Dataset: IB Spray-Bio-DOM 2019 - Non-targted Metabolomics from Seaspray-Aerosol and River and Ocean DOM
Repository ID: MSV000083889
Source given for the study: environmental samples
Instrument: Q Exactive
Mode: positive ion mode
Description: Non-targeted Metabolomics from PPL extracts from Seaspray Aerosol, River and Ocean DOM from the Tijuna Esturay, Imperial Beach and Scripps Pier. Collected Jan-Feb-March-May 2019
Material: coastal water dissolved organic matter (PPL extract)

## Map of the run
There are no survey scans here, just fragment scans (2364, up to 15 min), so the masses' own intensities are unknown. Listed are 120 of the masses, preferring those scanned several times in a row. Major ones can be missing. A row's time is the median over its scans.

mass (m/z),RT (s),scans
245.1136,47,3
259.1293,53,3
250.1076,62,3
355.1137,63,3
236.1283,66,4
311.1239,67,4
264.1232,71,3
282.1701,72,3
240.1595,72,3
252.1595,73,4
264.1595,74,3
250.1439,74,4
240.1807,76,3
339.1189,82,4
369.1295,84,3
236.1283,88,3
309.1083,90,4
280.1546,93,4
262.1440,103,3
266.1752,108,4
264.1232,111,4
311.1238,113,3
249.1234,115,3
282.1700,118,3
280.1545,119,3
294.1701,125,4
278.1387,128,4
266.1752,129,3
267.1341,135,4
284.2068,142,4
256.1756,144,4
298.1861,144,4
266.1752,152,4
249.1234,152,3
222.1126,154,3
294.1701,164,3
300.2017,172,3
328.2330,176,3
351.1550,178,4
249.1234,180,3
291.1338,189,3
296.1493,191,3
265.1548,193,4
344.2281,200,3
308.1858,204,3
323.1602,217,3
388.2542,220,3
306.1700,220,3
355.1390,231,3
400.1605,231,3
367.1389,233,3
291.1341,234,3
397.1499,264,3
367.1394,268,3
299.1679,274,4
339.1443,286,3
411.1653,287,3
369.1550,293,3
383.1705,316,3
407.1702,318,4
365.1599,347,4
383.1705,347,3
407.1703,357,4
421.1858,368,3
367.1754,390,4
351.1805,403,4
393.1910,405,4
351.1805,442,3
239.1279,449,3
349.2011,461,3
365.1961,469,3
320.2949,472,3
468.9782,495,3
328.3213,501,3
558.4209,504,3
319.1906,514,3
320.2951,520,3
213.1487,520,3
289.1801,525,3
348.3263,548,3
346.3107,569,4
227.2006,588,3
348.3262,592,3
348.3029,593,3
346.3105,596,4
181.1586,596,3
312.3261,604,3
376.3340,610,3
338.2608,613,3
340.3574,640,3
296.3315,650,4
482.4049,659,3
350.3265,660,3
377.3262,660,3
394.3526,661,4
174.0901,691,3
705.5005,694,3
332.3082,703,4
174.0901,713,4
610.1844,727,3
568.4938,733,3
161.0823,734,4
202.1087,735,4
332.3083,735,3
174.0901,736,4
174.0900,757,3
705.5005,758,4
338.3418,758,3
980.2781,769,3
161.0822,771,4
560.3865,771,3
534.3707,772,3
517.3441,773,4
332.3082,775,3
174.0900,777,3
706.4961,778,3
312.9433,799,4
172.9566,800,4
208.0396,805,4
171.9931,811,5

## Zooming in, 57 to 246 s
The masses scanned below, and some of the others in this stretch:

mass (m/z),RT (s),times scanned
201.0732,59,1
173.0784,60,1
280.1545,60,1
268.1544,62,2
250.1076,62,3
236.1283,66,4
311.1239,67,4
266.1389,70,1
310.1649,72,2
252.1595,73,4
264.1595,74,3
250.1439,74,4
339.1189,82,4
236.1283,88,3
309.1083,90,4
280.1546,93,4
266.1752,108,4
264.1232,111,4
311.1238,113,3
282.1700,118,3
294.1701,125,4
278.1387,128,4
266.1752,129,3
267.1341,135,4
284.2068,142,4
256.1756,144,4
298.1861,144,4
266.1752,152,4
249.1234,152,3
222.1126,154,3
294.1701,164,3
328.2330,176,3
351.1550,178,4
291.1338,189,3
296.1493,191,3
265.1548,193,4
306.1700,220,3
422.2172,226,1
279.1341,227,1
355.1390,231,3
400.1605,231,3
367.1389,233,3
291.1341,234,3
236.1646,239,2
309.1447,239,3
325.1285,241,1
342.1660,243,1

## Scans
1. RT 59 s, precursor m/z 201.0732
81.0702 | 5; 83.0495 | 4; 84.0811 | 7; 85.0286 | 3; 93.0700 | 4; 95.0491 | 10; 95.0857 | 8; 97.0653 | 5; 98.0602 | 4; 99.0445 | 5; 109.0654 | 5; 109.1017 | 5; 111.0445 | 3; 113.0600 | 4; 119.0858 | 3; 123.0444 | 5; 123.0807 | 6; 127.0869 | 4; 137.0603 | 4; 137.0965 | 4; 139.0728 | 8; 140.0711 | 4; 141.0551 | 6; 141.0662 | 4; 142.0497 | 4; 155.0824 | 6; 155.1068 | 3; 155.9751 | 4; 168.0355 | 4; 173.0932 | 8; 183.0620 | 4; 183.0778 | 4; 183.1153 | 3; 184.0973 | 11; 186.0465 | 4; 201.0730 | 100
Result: Mass differences fit H2O to 183.0620. By mass alone: 142.0497 C6H8NO3+, 141.0662 C6H9N2O2+, 127.0869 C6H11N2O+, 98.0602 C5H8NO+.

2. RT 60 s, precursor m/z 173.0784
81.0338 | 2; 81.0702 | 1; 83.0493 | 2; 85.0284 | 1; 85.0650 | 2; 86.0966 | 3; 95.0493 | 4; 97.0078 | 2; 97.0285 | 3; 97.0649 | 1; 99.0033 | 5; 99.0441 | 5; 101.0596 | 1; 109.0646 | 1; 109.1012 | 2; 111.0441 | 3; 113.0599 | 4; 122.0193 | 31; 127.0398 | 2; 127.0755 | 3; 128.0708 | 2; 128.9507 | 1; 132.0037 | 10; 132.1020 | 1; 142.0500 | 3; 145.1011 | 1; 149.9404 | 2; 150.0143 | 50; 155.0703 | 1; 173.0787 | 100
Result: Tentative composition C6H14NaO4+.

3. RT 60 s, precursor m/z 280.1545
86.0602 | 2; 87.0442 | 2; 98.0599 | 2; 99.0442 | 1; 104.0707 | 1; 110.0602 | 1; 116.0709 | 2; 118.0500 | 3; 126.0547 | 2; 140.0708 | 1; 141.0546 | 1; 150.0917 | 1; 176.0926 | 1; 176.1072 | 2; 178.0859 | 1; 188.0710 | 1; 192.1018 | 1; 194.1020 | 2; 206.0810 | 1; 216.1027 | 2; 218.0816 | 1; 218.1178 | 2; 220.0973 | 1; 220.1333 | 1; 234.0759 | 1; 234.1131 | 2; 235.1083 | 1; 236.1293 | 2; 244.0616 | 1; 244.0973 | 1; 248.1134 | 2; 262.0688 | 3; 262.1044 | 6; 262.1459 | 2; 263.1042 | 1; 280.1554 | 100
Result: Tentative composition C15H22NO4+. (p = 0.88).
Assigned peaks: m/z 86.0602 C4H8NO+ | m/z 87.0442 C4H7O2+ | m/z 98.0599 C5H8NO+ | m/z 99.0442 C5H7O2+ | m/z 104.0707 C4H10NO2+ | m/z 110.0602 C6H8NO+ | m/z 116.0709 C5H10NO2+ | m/z 118.0500 C4H8NO3+ | m/z 126.0547 C6H8NO2+ | m/z 140.0708 C7H10NO2+ | m/z 141.0546 C7H9O3+ | m/z 150.0917 C9H12NO+ | m/z 176.0926 C7H14NO4+ | m/z 176.1072 C11H14NO+ | m/z 178.0859 C10H12NO2+ | m/z 192.1018 C11H14NO2+ (loss of C4H8O2) | m/z 206.0810 C11H12NO3+ (loss of C4H10O) | m/z 216.1027 C13H14NO2+ | m/z 218.0816 C12H12NO3+ | m/z 218.1178 C13H16NO2+ (loss of C2H6O2) | m/z 220.0973 C12H14NO3+ (loss of C3H8O) | m/z 220.1333 C13H18NO2+ (loss of C2H4O2) | m/z 234.1131 C13H16NO3+ (loss of C2H6O) | m/z 280.1554 C15H22NO4+ (precursor)

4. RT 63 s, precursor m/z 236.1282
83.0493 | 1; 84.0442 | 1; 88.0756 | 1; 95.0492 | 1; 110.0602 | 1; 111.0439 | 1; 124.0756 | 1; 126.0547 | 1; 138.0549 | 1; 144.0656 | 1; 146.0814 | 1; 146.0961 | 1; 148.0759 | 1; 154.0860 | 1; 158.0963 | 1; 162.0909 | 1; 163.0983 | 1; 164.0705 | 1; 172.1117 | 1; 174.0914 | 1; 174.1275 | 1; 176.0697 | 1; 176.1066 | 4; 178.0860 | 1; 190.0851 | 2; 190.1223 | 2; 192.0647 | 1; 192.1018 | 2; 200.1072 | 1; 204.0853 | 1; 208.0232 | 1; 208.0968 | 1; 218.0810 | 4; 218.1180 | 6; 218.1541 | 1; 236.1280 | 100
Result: C13H18NO3+; most likely C13H17NO3 as [M+H]+. No structure assigned. (p = 0.70).
Assigned peaks: m/z 83.0493 C5H7O+ | m/z 84.0442 C4H6NO+ | m/z 88.0756 C4H10NO+ | m/z 95.0492 C6H7O+ | m/z 110.0602 C6H8NO+ | m/z 111.0439 C6H7O2+ | m/z 124.0756 C7H10NO+ | m/z 126.0547 C6H8NO2+ | m/z 138.0549 C7H8NO2+ (loss of C6H10O) | m/z 144.0656 C6H10NO3+ (loss of C7H8) | m/z 146.0814 C6H12NO3+ (loss of C7H6) | m/z 146.0961 C10H12N+ (loss of C3H6O3) | m/z 148.0759 C9H10NO+ (loss of C4H8O2) | m/z 154.0860 C8H12NO2+ (loss of C5H6O) | m/z 158.0963 C11H12N+ (loss of C2H6O3) | m/z 162.0909 C10H12NO+ (loss of C3H6O2) | m/z 164.0705 C9H10NO2+ (loss of C4H8O) | m/z 172.1117 C12H14N+ (loss of CH2O2 + H2O) | m/z 174.0914 C11H12NO+ (loss of C2H6O2) | m/z 174.1275 C12H16N+ (loss of CH2O3) | m/z 176.0697 C10H10NO2+ (loss of C3H8O) | m/z 176.1066 C11H14NO+ (loss of C2H4O2) | m/z 178.0860 C10H12NO2+ (loss of C3H6O) | m/z 190.1223 C12H16NO+ (loss of CH2O2) | m/z 192.0647 C10H10NO3+ (loss of C3H8) | m/z 192.1018 C11H14NO2+ (loss of C2H4O) | m/z 200.1072 C13H14NO+ (loss of 2 H2O) | m/z 208.0968 C11H14NO3+ (loss of C2H4) | m/z 218.1180 C13H16NO2+ (loss of H2O) | m/z 236.1280 C13H18NO3+ (precursor)
Possible structures for C13H17NO3 [M+H]+ (probability): Virosine B, O=C1C=C2CC3C(O)CC2(O1)C1CCCCN31 0.08 | O=C1C=C2CC(O)C3CC2(O1)C1CCCCN31 0.04 | O=C1C=C2C(O)CC3CC2(O1)C1CCCCN31 0.03 | other 0.85

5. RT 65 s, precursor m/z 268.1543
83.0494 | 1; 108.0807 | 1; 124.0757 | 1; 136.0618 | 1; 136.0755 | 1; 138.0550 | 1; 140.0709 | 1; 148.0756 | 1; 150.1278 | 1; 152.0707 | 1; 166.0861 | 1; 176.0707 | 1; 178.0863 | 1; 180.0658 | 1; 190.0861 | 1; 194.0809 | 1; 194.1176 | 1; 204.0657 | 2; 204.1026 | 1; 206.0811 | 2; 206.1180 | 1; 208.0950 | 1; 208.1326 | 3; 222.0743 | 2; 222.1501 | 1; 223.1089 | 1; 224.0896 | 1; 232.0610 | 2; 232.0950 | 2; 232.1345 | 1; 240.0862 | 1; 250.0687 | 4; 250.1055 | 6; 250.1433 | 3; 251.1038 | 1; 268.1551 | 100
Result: The ion is C14H22NO4+. This ion alone may not settle the call.

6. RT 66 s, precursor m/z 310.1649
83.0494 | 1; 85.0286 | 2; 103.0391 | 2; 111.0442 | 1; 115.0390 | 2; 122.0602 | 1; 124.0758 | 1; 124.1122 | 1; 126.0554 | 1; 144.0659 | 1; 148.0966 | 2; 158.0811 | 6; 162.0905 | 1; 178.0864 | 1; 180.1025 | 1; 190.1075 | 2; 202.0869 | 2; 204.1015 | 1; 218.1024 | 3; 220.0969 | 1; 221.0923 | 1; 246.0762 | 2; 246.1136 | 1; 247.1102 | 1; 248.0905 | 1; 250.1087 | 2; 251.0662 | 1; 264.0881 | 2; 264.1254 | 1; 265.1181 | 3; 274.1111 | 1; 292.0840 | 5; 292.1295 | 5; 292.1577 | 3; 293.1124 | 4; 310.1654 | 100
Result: Tentative composition C16H24NO5+. This ion alone may not settle the call. (p = 0.68).
Assigned peaks: m/z 83.0494 C5H7O+ | m/z 85.0286 C4H5O2+ | m/z 103.0391 C4H7O3+ | m/z 111.0442 C6H7O2+ | m/z 115.0390 C5H7O3+ | m/z 122.0602 C7H8NO+ | m/z 124.0758 C7H10NO+ | m/z 124.1122 C8H14N+ | m/z 126.0554 C6H8NO2+ | m/z 144.0659 C6H10NO3+ | m/z 148.0966 C6H14NO3+ | m/z 158.0811 C7H12NO3+ | m/z 162.0905 C10H12NO+ | m/z 178.0864 C10H12NO2+ | m/z 180.1025 C10H14NO2+ | m/z 190.1075 C8H16NO4+ | m/z 204.1015 C12H14NO2+ | m/z 218.1024 C9H16NO5+ (loss of C7H8) | m/z 220.0969 C12H14NO3+ (loss of C4H10O2) | m/z 246.1136 C14H16NO3+ | m/z 310.1654 C16H24NO5+ (precursor)

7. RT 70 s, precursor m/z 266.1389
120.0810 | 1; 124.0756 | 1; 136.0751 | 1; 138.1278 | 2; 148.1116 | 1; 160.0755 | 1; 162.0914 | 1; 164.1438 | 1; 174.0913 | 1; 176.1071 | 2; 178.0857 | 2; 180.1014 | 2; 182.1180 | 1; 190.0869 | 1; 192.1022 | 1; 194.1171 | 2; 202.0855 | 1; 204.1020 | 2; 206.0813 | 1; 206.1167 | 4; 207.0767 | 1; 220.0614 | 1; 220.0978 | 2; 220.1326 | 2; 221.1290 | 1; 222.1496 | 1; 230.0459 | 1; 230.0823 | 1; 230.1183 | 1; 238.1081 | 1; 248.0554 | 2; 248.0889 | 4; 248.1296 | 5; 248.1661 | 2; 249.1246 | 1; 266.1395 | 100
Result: The ion is C14H20NO4+. (p = 0.91).
Assigned peaks: m/z 120.0810 C8H10N+ | m/z 124.0756 C7H10NO+ | m/z 136.0751 C8H10NO+ | m/z 138.1278 C9H16N+ | m/z 148.1116 C10H14N+ | m/z 160.0755 C10H10NO+ | m/z 162.0914 C10H12NO+ | m/z 164.1438 C11H18N+ | m/z 174.0913 C11H12NO+ (loss of C3H8O3) | m/z 176.1071 C11H14NO+ (loss of C3H6O3) | m/z 178.0857 C10H12NO2+ (loss of C4H8O2) | m/z 180.1014 C10H14NO2+ (loss of C4H6O2) | m/z 182.1180 C10H16NO2+ (loss of C4H4O2) | m/z 190.0869 C11H12NO2+ (loss of C3H8O2) | m/z 192.1022 C11H14NO2+ (loss of C3H6O2) | m/z 194.1171 C11H16NO2+ (loss of C3H4O2) | m/z 202.0855 C12H12NO2+ | m/z 204.1020 C12H14NO2+ (loss of C2H6O2) | m/z 206.0813 C11H12NO3+ (loss of C3H8O) | m/z 206.1167 C12H16NO2+ (loss of C2H4O2) | m/z 220.0978 C12H14NO3+ (loss of C2H6O) | m/z 220.1326 C13H18NO2+ (loss of CH2O2) | m/z 222.1496 C13H20NO2+ (loss of CO2) | m/z 230.1183 C14H16NO2+ (loss of 2 H2O) | m/z 238.1081 C12H16NO4+ (loss of C2H4) | m/z 266.1395 C14H20NO4+ (precursor)

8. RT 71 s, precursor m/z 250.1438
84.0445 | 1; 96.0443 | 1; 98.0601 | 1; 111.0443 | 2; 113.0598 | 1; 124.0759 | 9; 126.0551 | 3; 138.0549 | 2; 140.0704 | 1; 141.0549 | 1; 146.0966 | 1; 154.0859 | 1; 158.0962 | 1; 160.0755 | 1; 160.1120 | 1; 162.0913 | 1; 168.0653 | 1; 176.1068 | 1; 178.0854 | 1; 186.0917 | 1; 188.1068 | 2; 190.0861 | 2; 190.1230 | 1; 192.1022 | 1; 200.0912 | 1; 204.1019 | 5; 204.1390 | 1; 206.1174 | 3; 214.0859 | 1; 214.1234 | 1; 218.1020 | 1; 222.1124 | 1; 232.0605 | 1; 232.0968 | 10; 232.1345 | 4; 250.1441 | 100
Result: The ion is C14H20NO3+. (p = 0.99).
Assigned peaks: m/z 84.0445 C4H6NO+ | m/z 96.0443 C5H6NO+ | m/z 98.0601 C5H8NO+ | m/z 111.0443 C6H7O2+ | m/z 113.0598 C6H9O2+ | m/z 124.0759 C7H10NO+ | m/z 126.0551 C6H8NO2+ | m/z 138.0549 C7H8NO2+ | m/z 140.0704 C7H10NO2+ | m/z 141.0549 C7H9O3+ | m/z 146.0966 C10H12N+ | m/z 154.0859 C8H12NO2+ (loss of C6H8O) | m/z 158.0962 C11H12N+ (loss of C3H8O3) | m/z 160.0755 C10H10NO+ (loss of C4H10O2) | m/z 160.1120 C11H14N+ (loss of C3H6O3) | m/z 162.0913 C10H12NO+ (loss of C4H8O2) | m/z 168.0653 C8H10NO3+ (loss of C6H10) | m/z 176.1068 C11H14NO+ (loss of C3H6O2) | m/z 178.0854 C10H12NO2+ (loss of C4H8O) | m/z 186.0917 C12H12NO+ | m/z 188.1068 C12H14NO+ (loss of C2H6O2) | m/z 190.0861 C11H12NO2+ (loss of C3H8O) | m/z 190.1230 C12H16NO+ (loss of C2H4O2) | m/z 192.1022 C11H14NO2+ (loss of C3H6O) | m/z 204.1019 C12H14NO2+ (loss of C2H6O) | m/z 204.1390 C13H18NO+ (loss of CH2O2) | m/z 206.1174 C12H16NO2+ (loss of C2H4O) | m/z 214.1234 C14H16NO+ (loss of 2 H2O) | m/z 222.1124 C12H16NO3+ (loss of C2H4) | m/z 250.1441 C14H20NO3+ (precursor)

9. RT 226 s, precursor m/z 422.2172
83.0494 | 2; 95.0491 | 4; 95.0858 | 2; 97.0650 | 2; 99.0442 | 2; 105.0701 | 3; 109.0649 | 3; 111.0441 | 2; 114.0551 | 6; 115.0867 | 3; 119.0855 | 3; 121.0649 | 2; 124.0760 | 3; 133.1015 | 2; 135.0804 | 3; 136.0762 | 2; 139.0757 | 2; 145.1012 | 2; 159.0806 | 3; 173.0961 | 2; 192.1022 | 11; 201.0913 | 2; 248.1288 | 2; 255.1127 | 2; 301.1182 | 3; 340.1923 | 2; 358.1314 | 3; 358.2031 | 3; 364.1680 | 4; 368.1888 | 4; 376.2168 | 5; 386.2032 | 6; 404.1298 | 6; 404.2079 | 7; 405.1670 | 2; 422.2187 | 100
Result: The ion is C22H32NO7+. (p = 0.93).
Assigned peaks: m/z 83.0494 C5H7O+ | m/z 95.0491 C6H7O+ | m/z 95.0858 C7H11+ | m/z 97.0650 C6H9O+ | m/z 99.0442 C5H7O2+ | m/z 105.0701 C8H9+ | m/z 109.0649 C7H9O+ | m/z 111.0441 C6H7O2+ | m/z 114.0551 C5H8NO2+ | m/z 119.0855 C9H11+ | m/z 121.0649 C8H9O+ | m/z 124.0760 C7H10NO+ | m/z 133.1015 C10H13+ | m/z 135.0804 C9H11O+ | m/z 136.0762 C8H10NO+ | m/z 139.0757 C8H11O2+ | m/z 145.1012 C11H13+ | m/z 159.0806 C11H11O+ | m/z 173.0961 C12H13O+ | m/z 192.1022 C11H14NO2+ | m/z 201.0913 C13H13O2+ | m/z 248.1288 C14H18NO3+ | m/z 404.2079 C22H30NO6+ (loss of H2O) | m/z 422.2187 C22H32NO7+ (precursor)

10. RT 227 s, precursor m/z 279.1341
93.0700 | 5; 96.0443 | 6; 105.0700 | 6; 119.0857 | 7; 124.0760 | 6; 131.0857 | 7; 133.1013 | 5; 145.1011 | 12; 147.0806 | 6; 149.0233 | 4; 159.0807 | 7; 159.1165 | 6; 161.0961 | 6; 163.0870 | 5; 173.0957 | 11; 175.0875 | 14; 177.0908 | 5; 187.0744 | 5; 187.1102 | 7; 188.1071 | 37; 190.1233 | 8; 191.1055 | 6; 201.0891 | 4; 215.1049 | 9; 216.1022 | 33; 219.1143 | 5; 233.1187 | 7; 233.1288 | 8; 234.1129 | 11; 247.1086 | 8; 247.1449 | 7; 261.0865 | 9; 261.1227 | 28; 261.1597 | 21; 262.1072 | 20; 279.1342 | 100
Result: Tentative composition C14H19N2O4+. (p = 0.90).
Assigned peaks: m/z 93.0700 C7H9+ | m/z 96.0443 C5H6NO+ | m/z 105.0700 C8H9+ | m/z 119.0857 C9H11+ | m/z 124.0760 C7H10NO+ | m/z 131.0857 C10H11+ | m/z 133.1013 C10H13+ | m/z 145.1011 C11H13+ | m/z 147.0806 C10H11O+ | m/z 149.0233 C8H5O3+ | m/z 159.0807 C11H11O+ | m/z 159.1165 C12H15+ | m/z 161.0961 C11H13O+ | m/z 163.0870 C9H11N2O+ | m/z 173.0957 C12H13O+ | m/z 175.0875 C10H11N2O+ | m/z 177.0908 C11H13O2+ | m/z 188.1071 C12H14NO+ (loss of C2H5NO3) | m/z 190.1233 C12H16NO+ (loss of C2H3NO3) | m/z 216.1022 C13H14NO2+ (loss of CH5NO2) | m/z 233.1288 C13H17N2O2+ (loss of CH2O2) | m/z 234.1129 C13H16NO3+ (loss of CH3NO) | m/z 247.1086 C13H15N2O3+ (loss of CH4O) | m/z 261.1227 C14H17N2O3+ (loss of H2O) | m/z 262.1072 C14H16NO4+ (loss of NH3) | m/z 279.1342 C14H19N2O4+ (precursor)

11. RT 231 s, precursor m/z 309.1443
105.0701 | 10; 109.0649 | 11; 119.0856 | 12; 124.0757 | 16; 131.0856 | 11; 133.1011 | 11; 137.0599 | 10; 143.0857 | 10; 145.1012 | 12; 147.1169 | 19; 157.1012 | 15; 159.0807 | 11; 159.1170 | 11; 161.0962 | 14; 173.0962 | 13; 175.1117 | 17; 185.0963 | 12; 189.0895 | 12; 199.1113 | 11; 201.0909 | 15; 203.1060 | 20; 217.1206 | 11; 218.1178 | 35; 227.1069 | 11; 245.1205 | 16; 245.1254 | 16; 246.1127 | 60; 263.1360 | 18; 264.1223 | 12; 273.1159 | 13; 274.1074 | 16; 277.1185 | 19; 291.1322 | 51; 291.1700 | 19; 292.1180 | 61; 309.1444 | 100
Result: The ion is C15H21N2O5+. (p = 0.99).
Assigned peaks: m/z 105.0701 C8H9+ | m/z 109.0649 C7H9O+ | m/z 119.0856 C9H11+ | m/z 124.0757 C7H10NO+ | m/z 131.0856 C10H11+ | m/z 133.1011 C10H13+ | m/z 137.0599 C8H9O2+ | m/z 143.0857 C11H11+ | m/z 145.1012 C11H13+ | m/z 147.1169 C11H15+ | m/z 157.1012 C12H13+ | m/z 159.0807 C11H11O+ | m/z 159.1170 C12H15+ | m/z 161.0962 C11H13O+ | m/z 173.0962 C12H13O+ | m/z 175.1117 C12H15O+ | m/z 185.0963 C13H13O+ | m/z 199.1113 C14H15O+ | m/z 201.0909 C13H13O2+ | m/z 203.1060 C13H15O2+ | m/z 218.1178 C13H16NO2+ (loss of C2H5NO3) | m/z 246.1127 C14H16NO3+ (loss of CH5NO2) | m/z 264.1223 C14H18NO4+ (loss of CH3NO) | m/z 274.1074 C15H16NO4+ (loss of H2O + NH3) | m/z 277.1185 C14H17N2O4+ (loss of CH4O) | m/z 292.1180 C15H18NO5+ (loss of NH3) | m/z 309.1444 C15H21N2O5+ (precursor)

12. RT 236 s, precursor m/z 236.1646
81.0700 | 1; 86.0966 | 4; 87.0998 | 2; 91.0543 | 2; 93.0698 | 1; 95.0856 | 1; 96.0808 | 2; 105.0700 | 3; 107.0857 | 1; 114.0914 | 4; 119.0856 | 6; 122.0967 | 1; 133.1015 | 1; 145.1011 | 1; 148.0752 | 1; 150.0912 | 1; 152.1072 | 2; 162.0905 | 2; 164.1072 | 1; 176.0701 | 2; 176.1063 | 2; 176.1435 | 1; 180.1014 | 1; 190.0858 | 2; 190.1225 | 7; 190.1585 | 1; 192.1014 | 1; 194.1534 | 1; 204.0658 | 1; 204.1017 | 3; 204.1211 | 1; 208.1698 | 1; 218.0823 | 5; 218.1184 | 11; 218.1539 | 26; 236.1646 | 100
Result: The ion is C14H22NO2+. (p = 1.00).
Assigned peaks: m/z 86.0966 C5H12N+ | m/z 91.0543 C7H7+ | m/z 95.0856 C7H11+ | m/z 96.0808 C6H10N+ | m/z 105.0700 C8H9+ | m/z 107.0857 C8H11+ | m/z 114.0914 C6H12NO+ | m/z 119.0856 C9H11+ | m/z 122.0967 C8H12N+ | m/z 148.0752 C9H10NO+ (loss of C5H12O) | m/z 150.0912 C9H12NO+ (loss of C5H10O) | m/z 152.1072 C9H14NO+ (loss of C5H8O) | m/z 162.0905 C10H12NO+ (loss of C4H10O) | m/z 164.1072 C10H14NO+ (loss of C4H8O) | m/z 176.1063 C11H14NO+ (loss of C3H8O) | m/z 190.1225 C12H16NO+ (loss of C2H6O) | m/z 190.1585 C13H20N+ (loss of CH2O2) | m/z 208.1698 C13H22NO+ (loss of CO) | m/z 218.1539 C14H20NO+ (loss of H2O) | m/z 236.1646 C14H22NO2+ (precursor)

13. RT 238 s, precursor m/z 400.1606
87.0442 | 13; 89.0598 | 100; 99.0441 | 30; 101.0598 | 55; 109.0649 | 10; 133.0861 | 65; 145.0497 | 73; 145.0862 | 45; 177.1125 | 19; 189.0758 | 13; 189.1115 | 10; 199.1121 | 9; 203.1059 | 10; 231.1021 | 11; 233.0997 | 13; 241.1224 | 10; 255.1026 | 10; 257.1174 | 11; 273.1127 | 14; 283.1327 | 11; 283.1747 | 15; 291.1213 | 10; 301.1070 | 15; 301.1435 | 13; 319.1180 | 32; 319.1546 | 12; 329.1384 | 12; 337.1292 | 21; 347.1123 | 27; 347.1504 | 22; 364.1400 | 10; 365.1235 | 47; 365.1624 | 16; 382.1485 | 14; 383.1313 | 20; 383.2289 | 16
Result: The ion is C18H26NO9+. (p = 1.00).
Assigned peaks: m/z 87.0442 C4H7O2+ | m/z 89.0598 C4H9O2+ | m/z 99.0441 C5H7O2+ | m/z 101.0598 C5H9O2+ | m/z 109.0649 C7H9O+ | m/z 133.0861 C6H13O3+ | m/z 145.0497 C6H9O4+ | m/z 145.0862 C7H13O3+ | m/z 177.1125 C8H17O4+ | m/z 189.0758 C8H13O5+ | m/z 189.1115 C9H17O4+ | m/z 199.1121 C14H15O+ | m/z 203.1059 C13H15O2+ | m/z 231.1021 C14H15O3+ | m/z 241.1224 C16H17O2+ | m/z 255.1026 C16H15O3+ | m/z 257.1174 C16H17O3+ | m/z 273.1127 C16H17O4+ | m/z 301.1070 C17H17O5+ | m/z 319.1180 C17H19O6+ | m/z 337.1292 C17H21O7+ (loss of CH5NO2) | m/z 347.1123 C18H19O7+ (loss of 2 H2O + NH3) | m/z 364.1400 C18H22NO7+ (loss of 2 H2O) | m/z 365.1235 C18H21O8+ (loss of H2O + NH3)

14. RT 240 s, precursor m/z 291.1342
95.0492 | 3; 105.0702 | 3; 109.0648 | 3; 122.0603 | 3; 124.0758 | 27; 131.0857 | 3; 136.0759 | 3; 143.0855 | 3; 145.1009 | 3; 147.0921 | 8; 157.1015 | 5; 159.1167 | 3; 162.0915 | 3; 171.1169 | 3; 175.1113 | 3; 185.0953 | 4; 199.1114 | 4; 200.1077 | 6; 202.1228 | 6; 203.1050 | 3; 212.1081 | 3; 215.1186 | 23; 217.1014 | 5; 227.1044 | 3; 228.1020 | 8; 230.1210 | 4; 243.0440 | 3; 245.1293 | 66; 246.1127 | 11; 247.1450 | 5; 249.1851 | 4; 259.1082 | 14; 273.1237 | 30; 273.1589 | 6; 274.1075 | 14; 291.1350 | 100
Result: The ion is C15H19N2O4+. (p = 1.00).
Assigned peaks: m/z 95.0492 C6H7O+ | m/z 105.0702 C8H9+ | m/z 109.0648 C7H9O+ | m/z 122.0603 C7H8NO+ | m/z 124.0758 C7H10NO+ | m/z 131.0857 C10H11+ | m/z 136.0759 C8H10NO+ | m/z 143.0855 C11H11+ | m/z 145.1009 C11H13+ | m/z 147.0921 C9H11N2+ | m/z 157.1015 C12H13+ | m/z 159.1167 C12H15+ | m/z 162.0915 C10H12NO+ | m/z 171.1169 C13H15+ | m/z 175.1113 C12H15O+ | m/z 185.0953 C13H13O+ | m/z 199.1114 C14H15O+ (loss of CH4N2O3) | m/z 200.1077 C13H14NO+ (loss of C2H5NO3) | m/z 202.1228 C13H16NO+ (loss of C2H3NO3) | m/z 215.1186 C13H15N2O+ (loss of C2H4O3) | m/z 228.1020 C14H14NO2+ (loss of CH5NO2) | m/z 245.1293 C14H17N2O2+ (loss of CH2O2) | m/z 246.1127 C14H16NO3+ (loss of CH3NO) | m/z 247.1450 C14H19N2O2+ (loss of CO2) | m/z 259.1082 C14H15N2O3+ (loss of CH4O) | m/z 273.1237 C15H17N2O3+ (loss of H2O) | m/z 274.1075 C15H16NO4+ (loss of NH3) | m/z 291.1350 C15H19N2O4+ (precursor)

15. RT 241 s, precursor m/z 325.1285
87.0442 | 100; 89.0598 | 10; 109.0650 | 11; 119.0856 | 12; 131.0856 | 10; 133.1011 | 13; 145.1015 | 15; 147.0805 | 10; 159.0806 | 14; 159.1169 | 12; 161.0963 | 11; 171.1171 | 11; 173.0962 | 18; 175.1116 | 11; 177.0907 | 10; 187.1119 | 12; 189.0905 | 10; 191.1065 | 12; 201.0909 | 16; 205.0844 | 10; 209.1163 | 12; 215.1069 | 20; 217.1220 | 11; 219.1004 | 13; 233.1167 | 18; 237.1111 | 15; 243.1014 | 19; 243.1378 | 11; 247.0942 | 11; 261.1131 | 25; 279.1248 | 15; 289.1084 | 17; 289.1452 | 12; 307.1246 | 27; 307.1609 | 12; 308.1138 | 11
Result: C16H21O7+; most likely C16H20O7 as [M+H]+. No structure assigned. (p = 0.97).
Assigned peaks: m/z 87.0442 C4H7O2+ | m/z 89.0598 C4H9O2+ | m/z 109.0650 C7H9O+ | m/z 119.0856 C9H11+ | m/z 131.0856 C10H11+ | m/z 133.1011 C10H13+ | m/z 145.1015 C11H13+ | m/z 147.0805 C10H11O+ | m/z 159.0806 C11H11O+ | m/z 159.1169 C12H15+ | m/z 161.0963 C11H13O+ | m/z 171.1171 C13H15+ | m/z 173.0962 C12H13O+ | m/z 175.1116 C12H15O+ | m/z 177.0907 C11H13O2+ | m/z 187.1119 C13H15O+ | m/z 189.0905 C12H13O2+ | m/z 191.1065 C12H15O2+ | m/z 201.0909 C13H13O2+ | m/z 215.1069 C14H15O2+ | m/z 217.1220 C14H17O2+ | m/z 233.1167 C14H17O3+ (loss of C2H4O4) | m/z 243.1014 C15H15O3+ | m/z 261.1131 C15H17O4+ (loss of CH2O2 + H2O)

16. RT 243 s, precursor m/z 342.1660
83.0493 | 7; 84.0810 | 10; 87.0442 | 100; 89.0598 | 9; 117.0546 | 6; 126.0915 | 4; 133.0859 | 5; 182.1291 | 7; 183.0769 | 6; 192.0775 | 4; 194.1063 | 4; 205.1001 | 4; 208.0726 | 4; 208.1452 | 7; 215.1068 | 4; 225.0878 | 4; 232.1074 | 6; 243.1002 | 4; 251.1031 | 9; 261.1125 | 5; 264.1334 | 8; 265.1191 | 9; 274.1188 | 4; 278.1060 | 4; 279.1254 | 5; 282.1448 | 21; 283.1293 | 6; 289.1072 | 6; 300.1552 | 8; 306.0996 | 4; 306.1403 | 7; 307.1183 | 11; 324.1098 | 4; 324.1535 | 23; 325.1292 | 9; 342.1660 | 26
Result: Tentative composition C15H24N3O6+. (p = 0.71).
Assigned peaks: m/z 83.0493 C5H7O+ | m/z 84.0810 C5H10N+ | m/z 87.0442 C4H7O2+ | m/z 89.0598 C4H9O2+ | m/z 117.0546 C5H9O3+ | m/z 133.0859 C6H13O3+ | m/z 182.1291 C9H16N3O+ | m/z 183.0769 C8H11N2O3+ | m/z 208.0726 C9H10N3O3+ | m/z 208.1452 C11H18N3O+ | m/z 232.1074 C12H14N3O2+ | m/z 251.1031 C12H15N2O4+ (loss of C3H9NO2) | m/z 265.1191 C13H17N2O4+ (loss of C2H7NO2) | m/z 282.1448 C13H20N3O4+ (loss of C2H4O2) | m/z 283.1293 C13H19N2O5+ (loss of C2H5NO) | m/z 300.1552 C13H22N3O5+ (loss of C2H2O) | m/z 342.1660 C15H24N3O6+ (precursor)

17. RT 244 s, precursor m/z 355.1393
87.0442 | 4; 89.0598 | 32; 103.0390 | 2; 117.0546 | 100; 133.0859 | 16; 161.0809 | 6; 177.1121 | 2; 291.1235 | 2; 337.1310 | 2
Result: The ion is C17H23O8+. (p = 0.96).
Assigned peaks: m/z 89.0598 C4H9O2+ | m/z 117.0546 C5H9O3+ | m/z 133.0859 C6H13O3+ | m/z 161.0809 C7H13O4+

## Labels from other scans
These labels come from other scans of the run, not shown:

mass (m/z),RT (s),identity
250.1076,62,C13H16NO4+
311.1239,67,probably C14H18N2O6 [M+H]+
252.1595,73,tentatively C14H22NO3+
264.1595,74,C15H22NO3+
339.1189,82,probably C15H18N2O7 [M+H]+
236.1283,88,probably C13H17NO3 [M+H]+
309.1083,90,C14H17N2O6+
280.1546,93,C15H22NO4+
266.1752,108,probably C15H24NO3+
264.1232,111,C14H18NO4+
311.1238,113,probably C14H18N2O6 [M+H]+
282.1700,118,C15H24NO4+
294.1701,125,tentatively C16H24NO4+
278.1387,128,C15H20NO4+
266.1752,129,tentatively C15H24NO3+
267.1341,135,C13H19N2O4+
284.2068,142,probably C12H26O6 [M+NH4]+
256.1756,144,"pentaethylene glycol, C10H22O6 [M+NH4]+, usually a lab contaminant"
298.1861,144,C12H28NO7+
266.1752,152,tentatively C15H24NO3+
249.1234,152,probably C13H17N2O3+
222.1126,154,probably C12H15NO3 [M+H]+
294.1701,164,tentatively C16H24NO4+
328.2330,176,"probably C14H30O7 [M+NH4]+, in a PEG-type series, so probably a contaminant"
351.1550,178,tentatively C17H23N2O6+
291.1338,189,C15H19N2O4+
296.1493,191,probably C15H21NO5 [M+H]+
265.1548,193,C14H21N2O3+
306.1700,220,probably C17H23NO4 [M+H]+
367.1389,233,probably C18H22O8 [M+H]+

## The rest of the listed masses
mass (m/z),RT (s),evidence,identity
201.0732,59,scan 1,not assigned
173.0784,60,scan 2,tentatively C6H14NaO4+
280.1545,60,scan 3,tentatively C15H22NO4+
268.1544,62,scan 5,probably C14H22NO4+
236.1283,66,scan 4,probably C13H17NO3 [M+H]+
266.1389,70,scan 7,C14H20NO4+
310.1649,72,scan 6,tentatively C16H24NO5+
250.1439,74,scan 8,C14H20NO3+
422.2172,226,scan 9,C22H32NO7+
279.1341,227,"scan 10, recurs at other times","tentatively C14H19N2O4+ (perhaps background, or a peak's tail)"
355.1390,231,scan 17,C17H23O8+
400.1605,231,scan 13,C18H26NO9+
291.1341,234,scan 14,C15H19N2O4+
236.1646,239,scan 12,C14H22NO2+
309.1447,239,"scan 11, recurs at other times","C15H21N2O5+ (perhaps background, or a peak's tail)"
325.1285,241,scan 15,probably C16H20O7 [M+H]+
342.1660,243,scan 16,tentatively C15H24N3O6+